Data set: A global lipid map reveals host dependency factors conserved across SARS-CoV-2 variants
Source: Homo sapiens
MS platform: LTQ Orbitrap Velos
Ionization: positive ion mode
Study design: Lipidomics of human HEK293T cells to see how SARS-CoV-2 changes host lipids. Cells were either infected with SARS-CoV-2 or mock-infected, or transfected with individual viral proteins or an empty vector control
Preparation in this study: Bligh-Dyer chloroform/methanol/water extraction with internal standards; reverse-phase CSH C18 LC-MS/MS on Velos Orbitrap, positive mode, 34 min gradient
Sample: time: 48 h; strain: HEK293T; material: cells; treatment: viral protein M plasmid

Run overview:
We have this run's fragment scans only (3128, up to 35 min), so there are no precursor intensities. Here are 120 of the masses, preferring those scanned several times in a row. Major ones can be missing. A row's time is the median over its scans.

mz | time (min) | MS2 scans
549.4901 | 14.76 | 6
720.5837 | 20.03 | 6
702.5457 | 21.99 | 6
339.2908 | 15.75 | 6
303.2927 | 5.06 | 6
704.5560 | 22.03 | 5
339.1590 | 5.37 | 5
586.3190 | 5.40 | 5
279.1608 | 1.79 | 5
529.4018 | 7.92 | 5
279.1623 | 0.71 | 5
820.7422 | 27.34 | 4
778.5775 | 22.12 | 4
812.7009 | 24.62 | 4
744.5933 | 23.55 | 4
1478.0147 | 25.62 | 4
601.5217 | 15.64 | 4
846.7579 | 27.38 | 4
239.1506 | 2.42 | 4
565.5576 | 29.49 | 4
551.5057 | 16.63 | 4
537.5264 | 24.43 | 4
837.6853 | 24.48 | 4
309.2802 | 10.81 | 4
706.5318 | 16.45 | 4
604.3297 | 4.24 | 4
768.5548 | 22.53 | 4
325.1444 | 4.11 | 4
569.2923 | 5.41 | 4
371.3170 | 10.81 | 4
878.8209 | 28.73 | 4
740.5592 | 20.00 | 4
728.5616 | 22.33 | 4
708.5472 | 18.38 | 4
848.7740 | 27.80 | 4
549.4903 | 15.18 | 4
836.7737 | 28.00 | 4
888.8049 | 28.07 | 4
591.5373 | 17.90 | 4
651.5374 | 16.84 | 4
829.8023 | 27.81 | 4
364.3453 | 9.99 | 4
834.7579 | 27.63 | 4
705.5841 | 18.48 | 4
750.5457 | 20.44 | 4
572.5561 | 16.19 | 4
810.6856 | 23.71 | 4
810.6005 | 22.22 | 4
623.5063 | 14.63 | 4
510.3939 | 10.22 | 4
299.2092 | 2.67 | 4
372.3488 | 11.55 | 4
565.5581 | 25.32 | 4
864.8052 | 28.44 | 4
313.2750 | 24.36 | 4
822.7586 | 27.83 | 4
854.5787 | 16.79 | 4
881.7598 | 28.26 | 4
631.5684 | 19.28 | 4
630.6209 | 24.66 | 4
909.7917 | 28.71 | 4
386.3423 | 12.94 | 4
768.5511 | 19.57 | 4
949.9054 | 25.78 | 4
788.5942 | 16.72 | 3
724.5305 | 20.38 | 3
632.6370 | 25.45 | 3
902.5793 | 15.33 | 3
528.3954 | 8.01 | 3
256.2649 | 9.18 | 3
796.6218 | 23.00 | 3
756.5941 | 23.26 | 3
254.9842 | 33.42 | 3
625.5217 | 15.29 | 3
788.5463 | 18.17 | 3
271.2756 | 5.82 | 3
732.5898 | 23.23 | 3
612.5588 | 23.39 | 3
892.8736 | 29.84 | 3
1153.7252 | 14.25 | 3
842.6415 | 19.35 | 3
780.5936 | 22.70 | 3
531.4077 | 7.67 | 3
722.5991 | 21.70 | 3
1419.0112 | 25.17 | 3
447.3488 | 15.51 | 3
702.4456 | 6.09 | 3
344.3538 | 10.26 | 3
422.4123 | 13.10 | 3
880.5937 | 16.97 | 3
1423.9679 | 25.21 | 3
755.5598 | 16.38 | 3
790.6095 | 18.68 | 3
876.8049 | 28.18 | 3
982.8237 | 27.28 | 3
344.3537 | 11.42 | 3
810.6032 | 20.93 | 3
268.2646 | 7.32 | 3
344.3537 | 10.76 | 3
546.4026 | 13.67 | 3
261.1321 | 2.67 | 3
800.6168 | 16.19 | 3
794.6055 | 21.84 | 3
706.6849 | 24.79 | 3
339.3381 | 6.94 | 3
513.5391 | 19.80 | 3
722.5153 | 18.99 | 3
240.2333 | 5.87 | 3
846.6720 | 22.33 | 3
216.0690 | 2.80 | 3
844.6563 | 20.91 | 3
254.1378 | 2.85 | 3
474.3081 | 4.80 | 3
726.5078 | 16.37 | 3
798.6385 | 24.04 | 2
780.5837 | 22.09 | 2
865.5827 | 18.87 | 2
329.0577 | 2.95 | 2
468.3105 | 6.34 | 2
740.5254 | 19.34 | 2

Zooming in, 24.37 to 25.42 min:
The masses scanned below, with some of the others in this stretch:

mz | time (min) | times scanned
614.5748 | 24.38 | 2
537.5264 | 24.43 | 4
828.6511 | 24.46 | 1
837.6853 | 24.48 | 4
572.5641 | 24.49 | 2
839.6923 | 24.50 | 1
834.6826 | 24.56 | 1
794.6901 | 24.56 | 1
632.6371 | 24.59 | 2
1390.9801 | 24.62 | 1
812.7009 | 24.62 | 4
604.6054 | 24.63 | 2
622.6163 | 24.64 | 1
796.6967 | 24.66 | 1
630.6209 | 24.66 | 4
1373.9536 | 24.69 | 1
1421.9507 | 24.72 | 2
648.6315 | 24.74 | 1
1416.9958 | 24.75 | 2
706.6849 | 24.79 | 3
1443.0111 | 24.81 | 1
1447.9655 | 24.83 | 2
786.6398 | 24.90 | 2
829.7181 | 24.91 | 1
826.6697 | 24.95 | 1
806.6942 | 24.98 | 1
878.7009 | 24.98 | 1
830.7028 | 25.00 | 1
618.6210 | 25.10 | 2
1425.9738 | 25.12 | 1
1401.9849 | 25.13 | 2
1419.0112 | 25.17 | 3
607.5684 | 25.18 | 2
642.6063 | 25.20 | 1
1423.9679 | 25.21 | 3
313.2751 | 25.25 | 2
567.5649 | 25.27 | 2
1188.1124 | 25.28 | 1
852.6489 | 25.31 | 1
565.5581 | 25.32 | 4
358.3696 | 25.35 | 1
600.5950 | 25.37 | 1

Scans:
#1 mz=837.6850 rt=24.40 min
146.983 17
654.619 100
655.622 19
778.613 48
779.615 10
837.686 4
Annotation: C47H95N2NaO6P+; most likely C47H95N2O6P as [M+Na]+. No structure assigned. Class: Sphingolipids.
Peak formulas, by exact mass:
146.983 C2H5NaO4P+
778.613 C44H86NNaO6P+ (C3H9N lost)
837.686 precursor

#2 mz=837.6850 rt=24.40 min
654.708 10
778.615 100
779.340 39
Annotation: C47H95N2NaO6P+; most likely C47H95N2O6P as [M+Na]+. No structure assigned. Class: Sphingolipids. This scan alone may not settle the call.
Peak formulas, by exact mass:
778.615 C44H86NNaO6P+ (C3H9N lost)

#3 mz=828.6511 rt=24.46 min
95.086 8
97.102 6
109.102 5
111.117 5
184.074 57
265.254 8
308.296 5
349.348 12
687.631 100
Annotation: Ion formula C47H91NO8P+; adduct and structure open.
Peak formulas, by exact mass:
95.086 C7H11+
97.102 C7H13+
109.102 C8H13+
111.117 C8H15+
184.074 C5H15NO4P+
265.254 C18H33O+
308.296 C20H38NO+
349.348 C24H45O+
687.631 C45H83O4+

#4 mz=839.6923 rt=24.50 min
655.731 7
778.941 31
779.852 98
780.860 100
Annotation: Ion formula C47H95N2NaO6P+; adduct and structure open. The selected precursor is its M+2 isotope peak.

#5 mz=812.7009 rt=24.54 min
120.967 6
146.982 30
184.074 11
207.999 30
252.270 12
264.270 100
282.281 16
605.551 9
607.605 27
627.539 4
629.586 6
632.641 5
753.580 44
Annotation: The fragments point to hexosylceramide: HexCer 18:1;O2/24:0, C48H93NO8, [M+H]+.
Peak formulas, by exact mass:
252.270 C17H34N+
264.270 C18H34N+
282.281 C18H36NO+
605.551 C39H73O4+
607.605 C40H79O3+

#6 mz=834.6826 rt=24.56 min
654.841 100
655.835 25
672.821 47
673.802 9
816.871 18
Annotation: Comes out with scan 5, and together they fit one molecule, C48H93NO8, as [M+H]+ there and [M+Na]+ here. So this ion is probably C48H93NNaO8+.

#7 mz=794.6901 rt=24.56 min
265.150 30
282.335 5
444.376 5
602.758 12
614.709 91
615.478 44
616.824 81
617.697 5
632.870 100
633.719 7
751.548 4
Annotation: Best ion formula, uncertain: C48H92NO7+. Much of the strong signal is not assigned to this ion.

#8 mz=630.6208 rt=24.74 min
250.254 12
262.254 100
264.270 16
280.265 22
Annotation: Ion formula C42H80NO2+; adduct and structure open.
Peak formulas, by exact mass:
250.254 C17H32N+
262.254 C18H32N+
264.270 C18H34N+
280.265 C18H34NO+

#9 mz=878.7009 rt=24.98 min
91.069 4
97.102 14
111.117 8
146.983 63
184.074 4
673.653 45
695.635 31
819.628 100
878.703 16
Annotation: Best ion formula, uncertain: C50H98NNaO7P+. Another ion of the same compound would help confirm this.
Peak formulas, by exact mass:
97.102 C7H13+
111.117 C8H15+
146.983 C2H5NaO4P+
673.653 C45H85O3+
819.628 C47H89NaO7P+ (C3H9N lost)
878.703 precursor

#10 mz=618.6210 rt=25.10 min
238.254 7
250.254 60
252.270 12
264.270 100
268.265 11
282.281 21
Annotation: Fragments are those of a ceramide. Mass fits Cer 41:1;O2, C41H81NO3, as [M+H-H2O]+.
Peak formulas, by exact mass:
238.254 C16H32N+
250.254 C17H32N+
252.270 C17H34N+
264.270 C18H34N+
268.265 C17H34NO+
282.281 C18H36NO+

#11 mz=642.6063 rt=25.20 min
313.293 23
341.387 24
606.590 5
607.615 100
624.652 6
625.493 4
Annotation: Ion formula C39H80NO5+; adduct and structure open. This scan alone may not settle the call. Much of the strong signal is not assigned to this ion.

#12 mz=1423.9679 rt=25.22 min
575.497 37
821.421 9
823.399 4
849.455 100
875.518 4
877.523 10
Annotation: Best ion formula, uncertain: C77H142NaO17P2+. This scan alone may not settle the call. Much of the strong signal is not assigned to this ion.

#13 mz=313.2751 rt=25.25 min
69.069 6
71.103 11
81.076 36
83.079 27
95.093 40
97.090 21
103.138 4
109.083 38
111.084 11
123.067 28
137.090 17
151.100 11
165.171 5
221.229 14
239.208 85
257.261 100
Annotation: Best ion formula, uncertain: C19H37O3+. This scan alone may not settle the call. Much of the strong signal is not assigned to this ion.

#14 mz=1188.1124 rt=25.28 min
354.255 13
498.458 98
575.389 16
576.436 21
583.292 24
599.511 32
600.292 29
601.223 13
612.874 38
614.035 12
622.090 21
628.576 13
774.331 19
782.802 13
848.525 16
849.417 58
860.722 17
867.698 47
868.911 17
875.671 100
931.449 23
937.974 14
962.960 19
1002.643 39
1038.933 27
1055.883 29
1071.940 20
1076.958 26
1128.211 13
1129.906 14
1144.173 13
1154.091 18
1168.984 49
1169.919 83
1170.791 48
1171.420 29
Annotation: Best ion formula, uncertain: C74H148NaO8+. Another ion of the same compound would help confirm this. Much of the strong signal is not assigned to this ion.

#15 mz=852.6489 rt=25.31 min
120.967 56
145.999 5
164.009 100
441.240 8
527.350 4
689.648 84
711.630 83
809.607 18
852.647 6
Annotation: C47H92NNaO8P+; most likely C47H92NO8P as [M+Na]+. No structure assigned. Class: Glycerophospholipids.
Peak formulas, by exact mass:
145.999 C2H6NNaO3P+
164.009 C2H8NNaO4P+
441.240 C21H39NaO6P+
689.648 C45H85O4+
711.630 C45H84NaO4+
809.607 C45H87NaO8P+ (C2H5N lost)
852.647 precursor

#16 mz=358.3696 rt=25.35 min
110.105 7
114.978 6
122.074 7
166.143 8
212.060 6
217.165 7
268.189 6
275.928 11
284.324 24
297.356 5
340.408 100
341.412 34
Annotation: Best ion formula, uncertain: C22H48NO2+.

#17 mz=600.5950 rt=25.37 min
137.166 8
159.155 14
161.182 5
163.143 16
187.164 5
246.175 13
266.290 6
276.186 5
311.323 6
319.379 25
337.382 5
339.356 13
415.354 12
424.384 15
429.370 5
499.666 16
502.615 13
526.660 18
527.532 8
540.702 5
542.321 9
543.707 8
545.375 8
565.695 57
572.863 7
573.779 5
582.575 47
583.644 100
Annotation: Best ion formula, uncertain: C37H78NO4+. Much of the strong signal is not assigned to this ion.

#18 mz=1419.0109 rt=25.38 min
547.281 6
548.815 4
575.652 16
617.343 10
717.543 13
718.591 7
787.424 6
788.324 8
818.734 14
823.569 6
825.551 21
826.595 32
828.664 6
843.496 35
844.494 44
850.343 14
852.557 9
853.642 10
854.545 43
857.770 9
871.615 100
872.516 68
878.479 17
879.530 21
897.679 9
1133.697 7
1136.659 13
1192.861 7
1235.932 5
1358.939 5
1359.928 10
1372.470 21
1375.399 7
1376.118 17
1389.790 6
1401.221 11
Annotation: Best ion formula, uncertain: C77H146NO17P2+. Much of the strong signal is not assigned to this ion.

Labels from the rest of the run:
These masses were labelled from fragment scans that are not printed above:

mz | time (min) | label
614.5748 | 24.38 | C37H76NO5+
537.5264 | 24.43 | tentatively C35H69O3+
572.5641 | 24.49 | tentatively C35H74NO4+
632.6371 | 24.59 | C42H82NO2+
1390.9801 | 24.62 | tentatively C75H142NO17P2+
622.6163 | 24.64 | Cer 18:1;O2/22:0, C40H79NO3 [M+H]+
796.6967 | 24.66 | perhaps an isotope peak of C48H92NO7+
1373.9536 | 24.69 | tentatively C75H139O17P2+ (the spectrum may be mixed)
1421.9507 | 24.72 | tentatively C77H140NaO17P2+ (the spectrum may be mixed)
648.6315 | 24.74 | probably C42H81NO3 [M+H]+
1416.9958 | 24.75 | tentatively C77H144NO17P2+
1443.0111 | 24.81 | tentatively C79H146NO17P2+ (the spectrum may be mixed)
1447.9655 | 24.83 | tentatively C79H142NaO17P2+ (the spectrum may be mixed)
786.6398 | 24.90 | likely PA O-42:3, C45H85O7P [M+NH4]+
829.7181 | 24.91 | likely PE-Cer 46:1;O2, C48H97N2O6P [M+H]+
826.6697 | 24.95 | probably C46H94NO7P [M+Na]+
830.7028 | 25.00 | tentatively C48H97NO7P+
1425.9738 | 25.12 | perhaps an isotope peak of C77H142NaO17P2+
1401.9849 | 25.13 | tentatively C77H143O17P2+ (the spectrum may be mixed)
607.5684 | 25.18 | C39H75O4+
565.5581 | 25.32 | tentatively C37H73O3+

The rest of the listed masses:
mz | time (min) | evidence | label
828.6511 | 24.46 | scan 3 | C47H91NO8P+
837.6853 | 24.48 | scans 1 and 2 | probably C47H95N2O6P [M+Na]+
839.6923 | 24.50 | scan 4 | perhaps an isotope peak of C47H95N2NaO6P+
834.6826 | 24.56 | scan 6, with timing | probably [M+Na]+ of the molecule that gives 812.7009 (HexCer 18:1;O2/24:0)
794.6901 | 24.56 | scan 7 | tentatively C48H92NO7+ (the spectrum may be mixed)
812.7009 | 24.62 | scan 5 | HexCer 18:1;O2/24:0, C48H93NO8 [M+H]+
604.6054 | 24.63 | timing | probably [M+H-H2O]+ of the molecule that gives 622.6163 (Cer 18:1;O2/22:0)
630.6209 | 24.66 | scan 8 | C42H80NO2+
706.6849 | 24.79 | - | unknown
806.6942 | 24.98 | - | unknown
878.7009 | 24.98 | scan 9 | tentatively C50H98NNaO7P+
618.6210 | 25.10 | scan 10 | Cer 41:1;O2, C41H81NO3 [M+H-H2O]+
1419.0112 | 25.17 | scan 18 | tentatively C77H146NO17P2+ (the spectrum may be mixed)
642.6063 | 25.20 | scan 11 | probably C39H80NO5+ (the spectrum may be mixed)
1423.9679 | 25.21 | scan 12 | tentatively C77H142NaO17P2+ (the spectrum may be mixed)
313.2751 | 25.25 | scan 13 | tentatively C19H37O3+ (the spectrum may be mixed)
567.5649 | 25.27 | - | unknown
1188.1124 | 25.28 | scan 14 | tentatively C74H148NaO8+ (the spectrum may be mixed)
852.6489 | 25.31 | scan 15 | probably C47H92NO8P [M+Na]+
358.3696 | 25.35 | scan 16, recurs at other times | tentatively C22H48NO2+ (perhaps background, or a peak's tail)
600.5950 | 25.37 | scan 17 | tentatively C37H78NO4+ (the spectrum may be mixed)

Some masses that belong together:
- At 24.62 min, 2 masses probably come from one molecule, HexCer 18:1;O2/24:0 (C48H93NO8): 812.7009 [M+H]+ and 834.6826 [M+Na]+.
- At 24.64 min, 2 masses probably come from one molecule, Cer 18:1;O2/22:0 (C40H79NO3): 622.6163 [M+H]+ and 604.6054 [M+H-H2O]+.